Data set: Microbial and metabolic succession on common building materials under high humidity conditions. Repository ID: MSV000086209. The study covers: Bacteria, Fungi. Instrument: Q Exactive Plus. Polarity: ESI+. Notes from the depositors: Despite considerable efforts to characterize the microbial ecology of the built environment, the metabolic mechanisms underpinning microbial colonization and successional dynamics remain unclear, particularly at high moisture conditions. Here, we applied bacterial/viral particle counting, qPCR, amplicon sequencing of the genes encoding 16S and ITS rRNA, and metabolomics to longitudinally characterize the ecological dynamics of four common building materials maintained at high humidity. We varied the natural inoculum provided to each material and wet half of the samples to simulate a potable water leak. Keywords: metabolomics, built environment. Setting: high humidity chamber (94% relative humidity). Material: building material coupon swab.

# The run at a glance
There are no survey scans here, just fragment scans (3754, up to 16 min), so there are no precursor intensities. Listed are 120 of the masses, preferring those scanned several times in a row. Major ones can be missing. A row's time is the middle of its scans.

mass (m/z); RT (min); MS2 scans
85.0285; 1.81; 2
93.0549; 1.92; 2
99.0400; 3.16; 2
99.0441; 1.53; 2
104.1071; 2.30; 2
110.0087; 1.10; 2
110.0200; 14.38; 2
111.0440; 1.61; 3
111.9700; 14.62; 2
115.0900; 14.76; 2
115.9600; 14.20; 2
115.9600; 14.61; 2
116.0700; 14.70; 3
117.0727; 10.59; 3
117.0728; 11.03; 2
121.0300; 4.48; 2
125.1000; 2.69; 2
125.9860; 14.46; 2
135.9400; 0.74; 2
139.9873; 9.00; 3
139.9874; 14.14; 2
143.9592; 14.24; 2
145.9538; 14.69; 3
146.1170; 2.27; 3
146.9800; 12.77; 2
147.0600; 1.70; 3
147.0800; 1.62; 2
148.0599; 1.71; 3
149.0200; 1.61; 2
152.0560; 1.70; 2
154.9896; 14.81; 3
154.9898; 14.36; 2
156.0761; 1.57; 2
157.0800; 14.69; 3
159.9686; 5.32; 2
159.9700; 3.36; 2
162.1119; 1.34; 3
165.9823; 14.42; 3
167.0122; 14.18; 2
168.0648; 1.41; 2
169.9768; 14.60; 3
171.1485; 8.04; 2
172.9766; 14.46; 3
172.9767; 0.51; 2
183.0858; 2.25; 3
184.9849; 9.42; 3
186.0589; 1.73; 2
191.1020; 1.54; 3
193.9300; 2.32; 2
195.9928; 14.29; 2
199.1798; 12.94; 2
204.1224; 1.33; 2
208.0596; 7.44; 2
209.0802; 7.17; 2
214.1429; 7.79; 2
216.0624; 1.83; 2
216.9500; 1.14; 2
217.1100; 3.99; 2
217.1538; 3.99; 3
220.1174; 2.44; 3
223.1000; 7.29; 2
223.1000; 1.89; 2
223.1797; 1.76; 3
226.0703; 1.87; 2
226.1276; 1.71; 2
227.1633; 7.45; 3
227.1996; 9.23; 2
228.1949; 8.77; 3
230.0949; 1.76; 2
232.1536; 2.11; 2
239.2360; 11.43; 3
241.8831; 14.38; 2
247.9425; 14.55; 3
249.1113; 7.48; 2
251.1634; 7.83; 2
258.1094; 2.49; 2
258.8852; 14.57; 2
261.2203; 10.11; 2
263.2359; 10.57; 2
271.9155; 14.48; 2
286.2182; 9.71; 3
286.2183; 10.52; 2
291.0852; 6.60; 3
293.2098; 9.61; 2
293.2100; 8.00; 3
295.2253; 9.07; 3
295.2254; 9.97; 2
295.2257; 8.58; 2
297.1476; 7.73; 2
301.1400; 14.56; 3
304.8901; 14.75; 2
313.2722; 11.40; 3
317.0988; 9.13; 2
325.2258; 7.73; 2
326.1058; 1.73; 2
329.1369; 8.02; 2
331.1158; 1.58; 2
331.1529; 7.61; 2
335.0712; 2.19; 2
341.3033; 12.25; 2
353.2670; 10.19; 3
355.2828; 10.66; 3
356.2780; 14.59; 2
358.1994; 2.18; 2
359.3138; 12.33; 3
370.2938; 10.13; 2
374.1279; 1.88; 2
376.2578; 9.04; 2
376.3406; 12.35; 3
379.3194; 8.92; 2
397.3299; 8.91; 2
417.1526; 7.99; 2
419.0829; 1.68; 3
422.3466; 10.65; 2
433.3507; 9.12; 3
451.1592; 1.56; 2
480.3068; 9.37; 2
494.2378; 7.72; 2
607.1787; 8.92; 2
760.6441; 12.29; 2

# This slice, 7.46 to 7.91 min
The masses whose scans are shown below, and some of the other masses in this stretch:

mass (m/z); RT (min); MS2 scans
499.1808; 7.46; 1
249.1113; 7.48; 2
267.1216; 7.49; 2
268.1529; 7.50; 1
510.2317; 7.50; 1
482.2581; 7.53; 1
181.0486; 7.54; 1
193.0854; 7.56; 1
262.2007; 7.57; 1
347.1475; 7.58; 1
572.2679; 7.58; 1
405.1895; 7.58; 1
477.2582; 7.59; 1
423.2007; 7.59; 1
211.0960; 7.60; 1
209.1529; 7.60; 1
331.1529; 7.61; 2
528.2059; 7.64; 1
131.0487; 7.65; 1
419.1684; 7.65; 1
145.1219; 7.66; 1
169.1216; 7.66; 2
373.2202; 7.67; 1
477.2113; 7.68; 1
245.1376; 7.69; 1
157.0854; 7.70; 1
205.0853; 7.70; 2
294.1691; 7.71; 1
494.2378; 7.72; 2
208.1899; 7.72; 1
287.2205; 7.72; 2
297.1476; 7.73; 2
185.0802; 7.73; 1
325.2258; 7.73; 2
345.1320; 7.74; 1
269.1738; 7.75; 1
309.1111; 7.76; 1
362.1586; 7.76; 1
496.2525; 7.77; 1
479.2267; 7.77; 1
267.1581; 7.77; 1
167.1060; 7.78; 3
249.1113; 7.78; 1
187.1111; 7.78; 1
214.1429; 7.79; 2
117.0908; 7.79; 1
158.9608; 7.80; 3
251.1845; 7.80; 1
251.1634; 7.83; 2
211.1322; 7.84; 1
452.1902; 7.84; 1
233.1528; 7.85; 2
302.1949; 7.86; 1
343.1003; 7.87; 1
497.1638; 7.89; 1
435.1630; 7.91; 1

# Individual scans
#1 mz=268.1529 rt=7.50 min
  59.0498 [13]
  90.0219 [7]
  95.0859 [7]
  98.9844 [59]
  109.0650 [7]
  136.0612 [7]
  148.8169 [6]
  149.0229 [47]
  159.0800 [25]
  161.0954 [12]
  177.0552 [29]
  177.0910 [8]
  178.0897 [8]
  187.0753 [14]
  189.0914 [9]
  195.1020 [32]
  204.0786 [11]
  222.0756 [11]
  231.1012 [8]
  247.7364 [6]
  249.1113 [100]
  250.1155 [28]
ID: Small ions: 109.0650 C7H9O+, 95.0859 C7H11+, 59.0498 C3H7O+. Formula: undetermined. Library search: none.

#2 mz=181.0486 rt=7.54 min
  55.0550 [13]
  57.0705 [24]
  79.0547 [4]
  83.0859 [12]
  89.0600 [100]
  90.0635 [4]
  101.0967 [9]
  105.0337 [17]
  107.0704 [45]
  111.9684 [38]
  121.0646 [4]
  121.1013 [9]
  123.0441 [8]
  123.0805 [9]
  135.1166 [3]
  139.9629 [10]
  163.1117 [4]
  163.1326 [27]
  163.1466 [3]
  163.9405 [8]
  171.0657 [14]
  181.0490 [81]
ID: Best ion formula, uncertain: C9H9O4+.

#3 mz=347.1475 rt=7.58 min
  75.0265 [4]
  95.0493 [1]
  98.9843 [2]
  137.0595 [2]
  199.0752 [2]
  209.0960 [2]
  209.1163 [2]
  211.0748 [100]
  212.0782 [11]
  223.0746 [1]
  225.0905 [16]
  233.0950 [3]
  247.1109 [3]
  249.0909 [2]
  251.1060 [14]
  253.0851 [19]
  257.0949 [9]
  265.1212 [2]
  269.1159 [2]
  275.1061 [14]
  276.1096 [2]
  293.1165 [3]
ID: Tentatively Oc1ccc2cc1-c1cc(ccc1O)CC(O)C(O)CC(O)C(O)C2 or a related isomer (C19H22O6, [M+H]+).
Structure candidates for C19H22O6 [M+H]+, most likely first: Oc1ccc2cc1-c1cc(ccc1O)CC(O)C(O)CC(O)C(O)C2: 0.35; Oc1ccc2cc1-c1cc(ccc1O)CC(O)C(O)C(O)CC(O)C2: 0.11; something else: 0.54
Peaks: 211.0748 C14H11O2+ loss of C5H12O4; 225.0905 C15H13O2+ loss of C4H10O4; 251.1060 C17H15O2+; 253.0851 C16H13O3+; 257.0949 C19H13O+; 275.1061 C19H15O2+

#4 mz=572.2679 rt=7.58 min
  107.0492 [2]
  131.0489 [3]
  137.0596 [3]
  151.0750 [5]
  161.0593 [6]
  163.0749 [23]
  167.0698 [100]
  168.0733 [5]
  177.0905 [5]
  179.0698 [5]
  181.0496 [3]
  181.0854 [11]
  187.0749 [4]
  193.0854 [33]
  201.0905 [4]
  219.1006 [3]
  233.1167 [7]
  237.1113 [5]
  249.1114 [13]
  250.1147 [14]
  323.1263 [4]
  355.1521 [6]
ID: Tentatively Ssioriside, COc1cc(CC(CO)C(COC2OCC(O)C(O)C2O)Cc2cc(OC)c(O)c(OC)c2)cc(OC)c1O or a related isomer (C27H38O12, [M+NH4]+). Class: Lignan glycosides.
Peaks: 151.0750 C9H11O2+; 161.0593 C10H9O2+; 163.0749 C10H11O2+; 167.0698 C9H11O3+; 177.0905 C11H13O2+; 179.0698 C10H11O3+; 181.0854 C10H13O3+; 193.0854 C11H13O3+; 233.1167 C14H17O3+; 237.1113 C13H17O4+; 249.1114 C14H17O4+

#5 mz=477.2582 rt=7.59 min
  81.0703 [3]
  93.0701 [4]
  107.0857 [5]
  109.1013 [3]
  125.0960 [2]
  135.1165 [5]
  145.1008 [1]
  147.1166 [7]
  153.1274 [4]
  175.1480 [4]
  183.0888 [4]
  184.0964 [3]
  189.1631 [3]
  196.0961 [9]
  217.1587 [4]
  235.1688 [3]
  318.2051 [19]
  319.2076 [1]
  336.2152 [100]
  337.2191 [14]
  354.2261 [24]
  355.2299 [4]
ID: Small ions: 147.1166 C11H15+, 135.1165 C10H15+. Formula: undetermined. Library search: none.

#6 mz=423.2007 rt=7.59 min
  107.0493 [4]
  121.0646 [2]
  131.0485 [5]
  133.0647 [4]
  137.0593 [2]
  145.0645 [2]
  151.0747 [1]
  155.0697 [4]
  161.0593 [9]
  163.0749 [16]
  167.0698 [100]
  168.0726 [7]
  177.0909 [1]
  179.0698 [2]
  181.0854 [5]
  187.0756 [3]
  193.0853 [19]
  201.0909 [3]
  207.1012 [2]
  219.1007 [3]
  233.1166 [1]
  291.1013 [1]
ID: [M+H]+ of C22H30O8; best candidate, uncertain: 5,5'-Dimethoxysecoisolariciresinol, COc1cc(CC(CO)C(CO)Cc2cc(OC)c(O)c(OC)c2)cc(OC)c1O. Class: Dibenzylbutane lignans.
Structure candidates for C22H30O8 [M+H]+, most likely first: 5,5'-Dimethoxysecoisolariciresinol, COc1cc(CC(CO)C(CO)Cc2cc(OC)c(O)c(OC)c2)cc(OC)c1O: 0.56; COc1cc(CC(O)C(O)CC(O)CCc2cc(OC)c(O)c(OC)c2)ccc1O: 0.04; something else: 0.40
Peaks: 131.0485 C9H7O+; 161.0593 C10H9O2+; 163.0749 C10H11O2+; 167.0698 C9H11O3+; 181.0854 C10H13O3+; 193.0853 C11H13O3+

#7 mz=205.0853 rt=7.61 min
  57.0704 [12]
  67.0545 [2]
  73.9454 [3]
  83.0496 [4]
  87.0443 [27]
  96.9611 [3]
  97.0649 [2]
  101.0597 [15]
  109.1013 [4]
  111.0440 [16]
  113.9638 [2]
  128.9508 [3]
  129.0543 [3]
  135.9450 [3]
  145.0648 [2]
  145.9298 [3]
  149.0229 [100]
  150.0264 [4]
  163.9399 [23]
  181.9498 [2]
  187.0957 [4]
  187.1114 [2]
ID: [M+H-H2O]+ of C12H14O4; best candidate, uncertain: Monobutyl phthalate, CCCCOC(=O)c1ccccc1C(=O)O.
Structure candidates for C12H14O4 [M+H-H2O]+, most likely first: Monobutyl phthalate, CCCCOC(=O)c1ccccc1C(=O)O: 0.60; something else: 0.40
Peaks: 57.0704 C4H9+ loss of C8H4O3; 83.0496 C5H7O+ loss of C7H6O2; 87.0443 C4H7O2+ loss of C8H6O; 101.0597 C5H9O2+ loss of C7H4O; 111.0440 C6H7O2+ loss of C6H6O; 149.0229 C8H5O3+ loss of C4H8

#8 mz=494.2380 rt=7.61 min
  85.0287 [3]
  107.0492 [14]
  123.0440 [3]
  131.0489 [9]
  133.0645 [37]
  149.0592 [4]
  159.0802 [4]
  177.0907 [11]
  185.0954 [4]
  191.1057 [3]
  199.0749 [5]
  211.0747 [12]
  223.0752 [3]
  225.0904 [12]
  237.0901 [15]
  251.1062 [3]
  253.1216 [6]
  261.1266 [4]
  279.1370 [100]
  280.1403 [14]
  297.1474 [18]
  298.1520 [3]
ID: Ion C25H36NO9+, likely [M+NH4]+ of C25H32O9; structure open.
Peaks: 107.0492 C7H7O+; 131.0489 C9H7O+; 133.0645 C9H9O+; 177.0907 C11H13O2+; 199.0749 C13H11O2+; 211.0747 C14H11O2+; 225.0904 C15H13O2+; 237.0901 C16H13O2+; 253.1216 C17H17O2+; 297.1474 C19H21O3+ loss of C6H15NO6

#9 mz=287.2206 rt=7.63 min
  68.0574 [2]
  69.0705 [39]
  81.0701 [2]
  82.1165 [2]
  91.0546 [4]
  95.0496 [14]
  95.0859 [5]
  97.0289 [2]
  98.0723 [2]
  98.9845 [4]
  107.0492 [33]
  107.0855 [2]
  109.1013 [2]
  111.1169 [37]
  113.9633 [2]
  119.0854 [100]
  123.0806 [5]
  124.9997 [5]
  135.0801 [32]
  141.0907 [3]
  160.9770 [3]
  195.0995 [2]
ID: [M+H]+ of C16H30O4, probably 2,2,4-Trimethyl-1,3-pentadienol diisobutyrate, CC(C)C(=O)OCC(C)(C)C(OC(=O)C(C)C)C(C)C.
Structure candidates for C16H30O4 [M+H]+, most likely first: 2,2,4-Trimethyl-1,3-pentadienol diisobutyrate, CC(C)C(=O)OCC(C)(C)C(OC(=O)C(C)C)C(C)C: 0.80; something else: 0.20
Peaks: 69.0705 C5H9+; 95.0496 C6H7O+; 95.0859 C7H11+ loss of C9H20O4; 107.0492 C7H7O+; 111.1169 C8H15+ loss of C8H16O4; 119.0854 C9H11+; 123.0806 C8H11O+; 135.0801 C9H11O+

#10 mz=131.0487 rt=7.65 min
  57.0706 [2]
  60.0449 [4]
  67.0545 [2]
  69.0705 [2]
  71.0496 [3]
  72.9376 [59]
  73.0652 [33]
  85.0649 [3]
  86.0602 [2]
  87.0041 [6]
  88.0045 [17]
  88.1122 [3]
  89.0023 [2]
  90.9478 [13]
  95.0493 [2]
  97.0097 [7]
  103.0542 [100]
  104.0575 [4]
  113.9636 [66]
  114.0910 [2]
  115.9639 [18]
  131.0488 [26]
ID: The ion is C9H7O+. Some main peaks are unassigned, so the spectrum may be mixed.

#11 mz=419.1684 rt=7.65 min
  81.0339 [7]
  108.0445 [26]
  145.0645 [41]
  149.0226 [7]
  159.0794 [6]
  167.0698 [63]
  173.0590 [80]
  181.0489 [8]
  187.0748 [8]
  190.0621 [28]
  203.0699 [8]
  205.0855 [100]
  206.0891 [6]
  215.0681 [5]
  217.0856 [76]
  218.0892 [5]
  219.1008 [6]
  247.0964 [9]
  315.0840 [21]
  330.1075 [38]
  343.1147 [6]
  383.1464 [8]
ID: [M+H]+ of C22H26O8, probably syringaresinol, COc1cc(C2OCC3C(c4cc(OC)c(O)c(OC)c4)OCC23)cc(OC)c1O. Class: Furanoid lignans.
Structure candidates for C22H26O8 [M+H]+, most likely first: syringaresinol, COc1cc(C2OCC3C(c4cc(OC)c(O)c(OC)c4)OCC23)cc(OC)c1O: 0.81; something else: 0.19
Peaks: 81.0339 C5H5O+; 145.0645 C10H9O+; 149.0226 C8H5O3+; 159.0794 C11H11O+; 167.0698 C9H11O3+; 173.0590 C11H9O2+; 181.0489 C9H9O4+; 187.0748 C12H11O2+; 190.0621 C11H10O3+•; 203.0699 C12H11O3+; 205.0855 C12H13O3+; 217.0856 C13H13O3+; 219.1008 C13H15O3+; 247.0964 C14H15O4+ loss of C8H12O4

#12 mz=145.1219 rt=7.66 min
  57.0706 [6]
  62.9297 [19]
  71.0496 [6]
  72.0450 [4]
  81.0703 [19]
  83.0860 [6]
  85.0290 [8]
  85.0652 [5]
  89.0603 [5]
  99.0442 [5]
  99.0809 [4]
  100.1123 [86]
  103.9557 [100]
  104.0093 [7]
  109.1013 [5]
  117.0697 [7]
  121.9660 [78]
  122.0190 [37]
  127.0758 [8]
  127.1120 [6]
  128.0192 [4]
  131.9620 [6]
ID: Ion C8H17O2+, likely [M+H]+ of C8H16O2; structure open. Some main peaks are unassigned, so the spectrum may be mixed.

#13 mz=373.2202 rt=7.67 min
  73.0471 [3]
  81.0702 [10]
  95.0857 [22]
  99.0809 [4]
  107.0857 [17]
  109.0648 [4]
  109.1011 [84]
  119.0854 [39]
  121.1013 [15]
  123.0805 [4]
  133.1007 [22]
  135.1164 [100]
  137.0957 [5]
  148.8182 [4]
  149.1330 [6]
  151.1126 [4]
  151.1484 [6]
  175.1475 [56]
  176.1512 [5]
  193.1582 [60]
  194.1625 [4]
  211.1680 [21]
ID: Ion C19H33O7+, likely [M+H]+ of C19H32O7; structure open. Class: Fatty Acyls.
Structure candidates for C19H32O7 [M+H]+, most likely first: CC1=CC(=O)CC(C)(C)C1CCC(C)OC1OC(CO)C(O)C(O)C1O: 0.12; something else: 0.88
Peaks: 81.0702 C6H9+; 95.0857 C7H11+; 99.0809 C6H11O+; 107.0857 C8H11+; 109.1011 C8H13+; 119.0854 C9H11+; 121.1013 C9H13+; 123.0805 C8H11O+; 133.1007 C10H13+; 135.1164 C10H15+; 137.0957 C9H13O+; 149.1330 C11H17+; 151.1484 C11H19+; 175.1475 C13H19+ loss of C6H14O7; 193.1582 C13H21O+ loss of C6H12O6; 211.1680 C13H23O2+ loss of C6H10O5

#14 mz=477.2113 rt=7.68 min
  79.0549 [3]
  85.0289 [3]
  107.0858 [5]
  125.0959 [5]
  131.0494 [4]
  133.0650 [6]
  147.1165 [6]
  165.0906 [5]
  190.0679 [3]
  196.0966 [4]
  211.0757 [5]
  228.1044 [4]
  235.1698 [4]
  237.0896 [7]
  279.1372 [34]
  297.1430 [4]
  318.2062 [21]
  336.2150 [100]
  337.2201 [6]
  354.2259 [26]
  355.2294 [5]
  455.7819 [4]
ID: Best ion formula, uncertain: C25H33O9+. A better scan would help confirm this. Some main peaks are unassigned, so the spectrum may be mixed.

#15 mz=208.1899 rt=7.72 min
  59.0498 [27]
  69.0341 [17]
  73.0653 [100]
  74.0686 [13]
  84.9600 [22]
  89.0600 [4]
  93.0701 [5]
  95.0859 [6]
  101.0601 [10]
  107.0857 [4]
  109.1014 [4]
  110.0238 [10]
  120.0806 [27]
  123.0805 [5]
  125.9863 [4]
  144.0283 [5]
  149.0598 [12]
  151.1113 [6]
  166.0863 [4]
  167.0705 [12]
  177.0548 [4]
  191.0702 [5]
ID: Best ion formula, uncertain: C10H26NO3+.
Peaks: 59.0498 C3H7O+; 69.0341 C4H5O+; 73.0653 C4H9O+; 89.0600 C4H9O2+; 93.0701 C7H9+; 95.0859 C7H11+; 101.0601 C5H9O2+; 107.0857 C8H11+; 109.1014 C8H13+

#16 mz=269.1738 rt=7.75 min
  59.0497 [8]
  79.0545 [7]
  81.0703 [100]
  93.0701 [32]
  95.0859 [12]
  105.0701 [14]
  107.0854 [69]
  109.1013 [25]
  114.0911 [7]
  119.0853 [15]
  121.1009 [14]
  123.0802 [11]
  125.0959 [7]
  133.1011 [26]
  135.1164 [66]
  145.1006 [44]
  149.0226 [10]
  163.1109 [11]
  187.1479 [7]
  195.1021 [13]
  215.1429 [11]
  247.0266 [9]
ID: Ion C15H25O4+, likely [M+H]+ of C15H24O4; structure open.
Peaks: 59.0497 C3H7O+; 79.0545 C6H7+ loss of C9H18O4; 81.0703 C6H9+ loss of C9H16O4; 93.0701 C7H9+ loss of C8H16O4; 95.0859 C7H11+ loss of C8H14O4; 105.0701 C8H9+ loss of C7H16O4; 107.0854 C8H11+ loss of C7H14O4; 109.1013 C8H13+ loss of C7H12O4; 119.0853 C9H11+ loss of C6H14O4; 121.1009 C9H13+ loss of C6H12O4; 123.0802 C8H11O+ loss of C7H14O3; 125.0959 C8H13O+ loss of C7H12O3; 133.1011 C10H13+ loss of C5H12O4; 135.1164 C10H15+ loss of C5H10O4; 145.1006 C11H13+; 163.1109 C11H15O+ loss of C4H10O3; 187.1479 C14H19+; 195.1021 C11H15O3+ loss of C4H10O; 215.1429 C15H19O+ loss of 3 H2O

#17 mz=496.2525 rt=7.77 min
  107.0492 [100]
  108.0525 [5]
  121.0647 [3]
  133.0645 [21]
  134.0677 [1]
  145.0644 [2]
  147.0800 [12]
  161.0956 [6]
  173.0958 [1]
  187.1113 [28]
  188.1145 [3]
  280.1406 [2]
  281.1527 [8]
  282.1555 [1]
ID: Tentatively OCC1OC(OC(CCc2ccc(O)cc2)CC(O)CCc2ccc(O)cc2)C(O)C(O)C1O or a related isomer (C25H34O9, [M+NH4]+).
Peaks: 107.0492 C7H7O+; 133.0645 C9H9O+; 147.0800 C10H11O+; 161.0956 C11H13O+; 187.1113 C13H15O+

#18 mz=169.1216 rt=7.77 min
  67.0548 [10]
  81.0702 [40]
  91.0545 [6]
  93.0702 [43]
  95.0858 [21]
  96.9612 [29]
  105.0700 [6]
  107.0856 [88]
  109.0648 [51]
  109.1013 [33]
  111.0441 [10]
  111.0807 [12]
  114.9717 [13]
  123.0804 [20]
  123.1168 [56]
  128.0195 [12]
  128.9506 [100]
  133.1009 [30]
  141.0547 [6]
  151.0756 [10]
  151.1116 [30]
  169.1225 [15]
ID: Ion C10H17O2+, likely [M+H]+ of C10H16O2; structure open.
Peaks: 67.0548 C5H7+ loss of C5H10O2; 81.0702 C6H9+ loss of C4H8O2; 91.0545 C7H7+; 93.0702 C7H9+ loss of C3H8O2; 95.0858 C7H11+ loss of C3H6O2; 105.0700 C8H9+; 107.0856 C8H11+ loss of C2H6O2; 109.0648 C7H9O+ loss of C3H8O; 109.1013 C8H13+ loss of C2H4O2; 111.0441 C6H7O2+ loss of C4H10; 111.0807 C7H11O+ loss of C3H6O; 123.0804 C8H11O+ loss of C2H6O; 123.1168 C9H15+ loss of CH2O2; 133.1009 C10H13+ loss of 2 H2O; 151.1116 C10H15O+ loss of H2O; 169.1225 C10H17O2+ precursor

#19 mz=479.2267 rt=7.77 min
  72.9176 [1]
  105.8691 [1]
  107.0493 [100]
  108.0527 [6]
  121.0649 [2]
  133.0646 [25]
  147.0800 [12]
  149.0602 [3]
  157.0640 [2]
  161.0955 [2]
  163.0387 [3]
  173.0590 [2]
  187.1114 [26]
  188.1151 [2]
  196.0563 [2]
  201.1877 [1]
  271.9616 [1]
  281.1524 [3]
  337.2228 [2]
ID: Appears at about the same time as scan 17, and together they fit one molecule, C25H34O9, as [M+NH4]+ there and [M+H]+ here. Tentatively OCC1OC(OC(CCc2ccc(O)cc2)CC(O)CCc2ccc(O)cc2)C(O)C(O)C1O or a related isomer (C25H34O9, [M+H]+).
Peaks: 107.0493 C7H7O+; 133.0646 C9H9O+; 147.0800 C10H11O+; 187.1114 C13H15O+

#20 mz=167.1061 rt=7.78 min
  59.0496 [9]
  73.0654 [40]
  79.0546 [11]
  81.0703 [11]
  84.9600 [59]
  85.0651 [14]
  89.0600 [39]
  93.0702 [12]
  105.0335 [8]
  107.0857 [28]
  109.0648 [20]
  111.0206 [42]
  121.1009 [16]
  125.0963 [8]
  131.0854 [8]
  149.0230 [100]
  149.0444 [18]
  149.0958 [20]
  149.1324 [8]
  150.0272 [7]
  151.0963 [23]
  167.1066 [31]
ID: Ion C10H15O2+, likely [M+H]+ of C10H14O2; structure open.

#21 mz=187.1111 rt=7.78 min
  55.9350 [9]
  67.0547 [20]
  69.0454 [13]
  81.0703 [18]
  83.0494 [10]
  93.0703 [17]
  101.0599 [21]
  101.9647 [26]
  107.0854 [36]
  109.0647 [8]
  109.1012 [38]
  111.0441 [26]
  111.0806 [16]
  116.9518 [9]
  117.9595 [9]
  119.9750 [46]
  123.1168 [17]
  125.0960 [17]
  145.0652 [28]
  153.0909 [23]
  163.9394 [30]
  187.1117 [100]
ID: Best ion formula, uncertain: C13H15O+. A better scan would help confirm this.

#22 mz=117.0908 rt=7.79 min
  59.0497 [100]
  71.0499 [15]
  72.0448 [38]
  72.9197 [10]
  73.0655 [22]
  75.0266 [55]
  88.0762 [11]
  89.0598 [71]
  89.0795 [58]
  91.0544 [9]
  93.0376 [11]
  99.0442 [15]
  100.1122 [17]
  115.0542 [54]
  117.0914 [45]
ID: The ion is C6H13O2+.

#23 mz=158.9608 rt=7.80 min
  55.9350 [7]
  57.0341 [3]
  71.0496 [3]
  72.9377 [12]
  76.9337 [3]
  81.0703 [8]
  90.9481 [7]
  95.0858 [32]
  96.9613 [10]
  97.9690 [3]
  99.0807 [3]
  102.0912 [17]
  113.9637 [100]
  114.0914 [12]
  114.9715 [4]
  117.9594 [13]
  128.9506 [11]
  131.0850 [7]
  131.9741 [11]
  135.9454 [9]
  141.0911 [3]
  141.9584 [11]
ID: Reads as iron adduct ion (FeC3H5NO3+).

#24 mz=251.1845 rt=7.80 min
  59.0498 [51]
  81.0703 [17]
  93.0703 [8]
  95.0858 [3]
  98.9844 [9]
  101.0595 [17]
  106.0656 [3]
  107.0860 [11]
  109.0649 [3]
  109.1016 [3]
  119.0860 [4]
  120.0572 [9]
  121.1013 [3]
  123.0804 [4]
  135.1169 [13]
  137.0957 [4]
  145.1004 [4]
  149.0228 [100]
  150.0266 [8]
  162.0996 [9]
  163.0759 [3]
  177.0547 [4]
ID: Best ion formula, uncertain: C12H27O5+.
Structure candidates for C12H26O5 [M+H]+, most likely first: Tetrapropylene glycol, CC(O)COC(C)COC(C)COC(C)CO: 0.09; CC(O)COC(C)COCC(C)OCC(C)O: 0.09; CC(C)C(C)(C)OOOOOC(C)(C)C(C)C: 0.03; something else: 0.79
Peaks: 59.0498 C3H7O+ loss of C9H20O4; 81.0703 C6H9+; 93.0703 C7H9+; 101.0595 C5H9O2+; 107.0860 C8H11+; 119.0860 C9H11+; 135.1169 C10H15+

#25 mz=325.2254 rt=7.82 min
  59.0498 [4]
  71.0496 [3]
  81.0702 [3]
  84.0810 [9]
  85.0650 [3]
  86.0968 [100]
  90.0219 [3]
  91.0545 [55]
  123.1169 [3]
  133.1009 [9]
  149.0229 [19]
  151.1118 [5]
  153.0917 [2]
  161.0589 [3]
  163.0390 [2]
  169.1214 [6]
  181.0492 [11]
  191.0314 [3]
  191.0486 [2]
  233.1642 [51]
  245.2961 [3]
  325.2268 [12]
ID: [M]+ of C21H29N2O, probably Denatonium, CC[N+](CC)(CC(=O)Nc1c(C)cccc1C)Cc1ccccc1. Class: Carboxylic acids and derivatives.
Structure candidates for C21H29N2O [M]+, most likely first: Denatonium, CC[N+](CC)(CC(=O)Nc1c(C)cccc1C)Cc1ccccc1: 0.88; something else: 0.12
Peaks: 84.0810 C5H10N+; 86.0968 C5H12N+; 91.0545 C7H7+ benzyl/tropylium; 133.1009 C10H13+ loss of C11H16N2O; 151.1118 C10H15O+ loss of C11H14N2; 233.1642 C14H21N2O+ loss of C7H8; 325.2268 C21H29N2O+ precursor

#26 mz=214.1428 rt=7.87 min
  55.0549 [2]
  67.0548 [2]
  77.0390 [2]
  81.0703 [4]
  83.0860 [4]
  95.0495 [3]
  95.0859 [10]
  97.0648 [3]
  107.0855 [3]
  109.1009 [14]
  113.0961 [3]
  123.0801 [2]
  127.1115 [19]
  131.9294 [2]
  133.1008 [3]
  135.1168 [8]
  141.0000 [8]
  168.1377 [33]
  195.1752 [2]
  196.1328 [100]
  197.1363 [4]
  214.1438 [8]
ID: The ion is C11H20NO3+.
Peaks: 95.0859 C7H11+ loss of C4H9NO3; 109.1009 C8H13+ loss of C3H7NO3; 127.1115 C8H15O+ loss of C3H5NO2; 135.1168 C10H15+ loss of CH5NO3; 168.1377 C10H18NO+ loss of CH2O2; 196.1328 C11H18NO2+ loss of H2O; 214.1438 C11H20NO3+ precursor

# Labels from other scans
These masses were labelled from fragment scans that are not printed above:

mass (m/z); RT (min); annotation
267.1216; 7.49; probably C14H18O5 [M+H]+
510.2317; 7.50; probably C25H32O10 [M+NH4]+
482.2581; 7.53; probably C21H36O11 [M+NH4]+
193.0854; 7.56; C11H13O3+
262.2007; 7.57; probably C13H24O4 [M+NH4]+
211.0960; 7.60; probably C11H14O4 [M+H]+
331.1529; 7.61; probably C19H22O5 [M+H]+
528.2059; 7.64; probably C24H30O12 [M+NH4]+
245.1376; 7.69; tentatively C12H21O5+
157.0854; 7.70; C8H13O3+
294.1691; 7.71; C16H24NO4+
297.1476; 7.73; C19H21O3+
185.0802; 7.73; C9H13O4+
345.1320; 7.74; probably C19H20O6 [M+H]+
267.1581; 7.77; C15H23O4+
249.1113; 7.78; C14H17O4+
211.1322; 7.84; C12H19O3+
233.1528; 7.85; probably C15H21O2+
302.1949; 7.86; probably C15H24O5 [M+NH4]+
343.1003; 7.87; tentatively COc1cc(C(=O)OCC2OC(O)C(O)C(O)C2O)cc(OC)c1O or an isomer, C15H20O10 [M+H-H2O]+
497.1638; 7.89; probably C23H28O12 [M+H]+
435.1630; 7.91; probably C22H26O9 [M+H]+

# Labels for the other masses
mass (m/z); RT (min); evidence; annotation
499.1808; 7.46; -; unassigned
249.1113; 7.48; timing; probably [M+H-H2O]+ of the molecule that gives 267.1216 (C14H18O5)
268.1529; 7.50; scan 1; unassigned
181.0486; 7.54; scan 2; tentatively C9H9O4+
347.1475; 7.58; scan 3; tentatively Oc1ccc2cc1-c1cc(ccc1O)CC(O)C(O)CC(O)C(O)C2 or an isomer, C19H22O6 [M+H]+
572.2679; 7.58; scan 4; tentatively Ssioriside or an isomer, C27H38O12 [M+NH4]+
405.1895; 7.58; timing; probably [M+H-H2O]+ of the molecule that gives 423.2007 (tentatively 5,5'-Dimethoxysecoisolariciresinol)
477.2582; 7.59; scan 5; unassigned
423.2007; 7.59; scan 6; tentatively 5,5'-Dimethoxysecoisolariciresinol, C22H30O8 [M+H]+
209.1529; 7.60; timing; probably [M+H-2H2O]+ of the molecule that gives 262.2007 (C13H24O4)
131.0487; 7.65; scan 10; probably C9H7O+ (the spectrum may be mixed)
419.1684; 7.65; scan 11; likely syringaresinol, C22H26O8 [M+H]+
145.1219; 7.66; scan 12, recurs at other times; probably C8H16O2 [M+H]+ (the spectrum may be mixed) (perhaps background, or a peak's tail)
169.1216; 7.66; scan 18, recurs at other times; probably C10H16O2 [M+H]+ (perhaps background, or a peak's tail)
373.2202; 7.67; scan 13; probably C19H32O7 [M+H]+
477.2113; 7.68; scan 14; tentatively C25H33O9+ (the spectrum may be mixed)
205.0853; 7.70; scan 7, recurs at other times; tentatively Monobutyl phthalate, C12H14O4 [M+H-H2O]+, usually a lab contaminant (perhaps background, or a peak's tail)
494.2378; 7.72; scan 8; probably C25H32O9 [M+NH4]+
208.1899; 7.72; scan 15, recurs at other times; tentatively C10H26NO3+ (perhaps background, or a peak's tail)
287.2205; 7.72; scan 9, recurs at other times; likely 2,2,4-Trimethyl-1,3-pentadienol diisobutyrate, C16H30O4 [M+H]+, usually a lab contaminant (perhaps background, or a peak's tail)
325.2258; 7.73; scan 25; likely Denatonium, C21H29N2O [M]+, usually a lab contaminant
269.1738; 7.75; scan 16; probably C15H24O4 [M+H]+
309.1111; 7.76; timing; probably [M+H-2H2O]+ of the molecule that gives 345.1320 (C19H20O6)
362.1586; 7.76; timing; probably [M+NH4]+ of the molecule that gives 345.1320 (C19H20O6)
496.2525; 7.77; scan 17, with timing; probably [M+NH4]+ of the molecule that gives 479.2267 (C25H34O9)
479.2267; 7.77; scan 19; tentatively OCC1OC(OC(CCc2ccc(O)cc2)CC(O)CCc2ccc(O)cc2)C(O)C(O)C1O or an isomer, C25H34O9 [M+H]+
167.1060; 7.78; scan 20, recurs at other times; probably C10H14O2 [M+H]+ (perhaps background, or a peak's tail)
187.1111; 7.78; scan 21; tentatively C13H15O+
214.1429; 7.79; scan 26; C11H20NO3+
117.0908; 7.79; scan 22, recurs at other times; probably C6H13O2+ (perhaps background, or a peak's tail)
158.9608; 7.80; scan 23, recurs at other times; probably an iron adduct ion (perhaps background, or a peak's tail)
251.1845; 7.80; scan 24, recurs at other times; tentatively C12H27O5+ (perhaps background, or a peak's tail)
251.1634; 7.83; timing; probably [M+H-H2O]+ of the molecule that gives 269.1738 (C15H24O4)
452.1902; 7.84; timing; probably [M+NH4]+ of the molecule that gives 435.1630 (C22H26O9)

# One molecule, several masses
- At 7.49 min, 2 masses probably come from one molecule, C14H18O5: 267.1216 [M+H]+ and 249.1113 [M+H-H2O]+.
- At 7.57 min, 2 masses probably come from one molecule, C13H24O4: 262.2007 [M+NH4]+ and 209.1529 [M+H-2H2O]+.
- At 7.59 min, 2 masses probably come from one molecule, tentatively 5,5'-Dimethoxysecoisolariciresinol (C22H30O8): 423.2007 [M+H]+ and 405.1895 [M+H-H2O]+.
- At 7.74 min, 3 masses probably come from one molecule, C19H20O6: 345.1320 [M+H]+, 362.1586 [M+NH4]+ and 309.1111 [M+H-2H2O]+.
- At 7.75 min, 2 masses probably come from one molecule, C15H24O4: 269.1738 [M+H]+ and 251.1634 [M+H-H2O]+.
- At 7.77 min, 2 masses probably come from one molecule, tentatively OCC1OC(OC(CCc2ccc(O)cc2)CC(O)CCc2ccc(O)cc2)C(O)C(O)C1O or an isomer (C25H34O9): 479.2267 [M+H]+ and 496.2525 [M+NH4]+.
- At 7.91 min, 2 masses probably come from one molecule, C22H26O9: 435.1630 [M+H]+ and 452.1902 [M+NH4]+.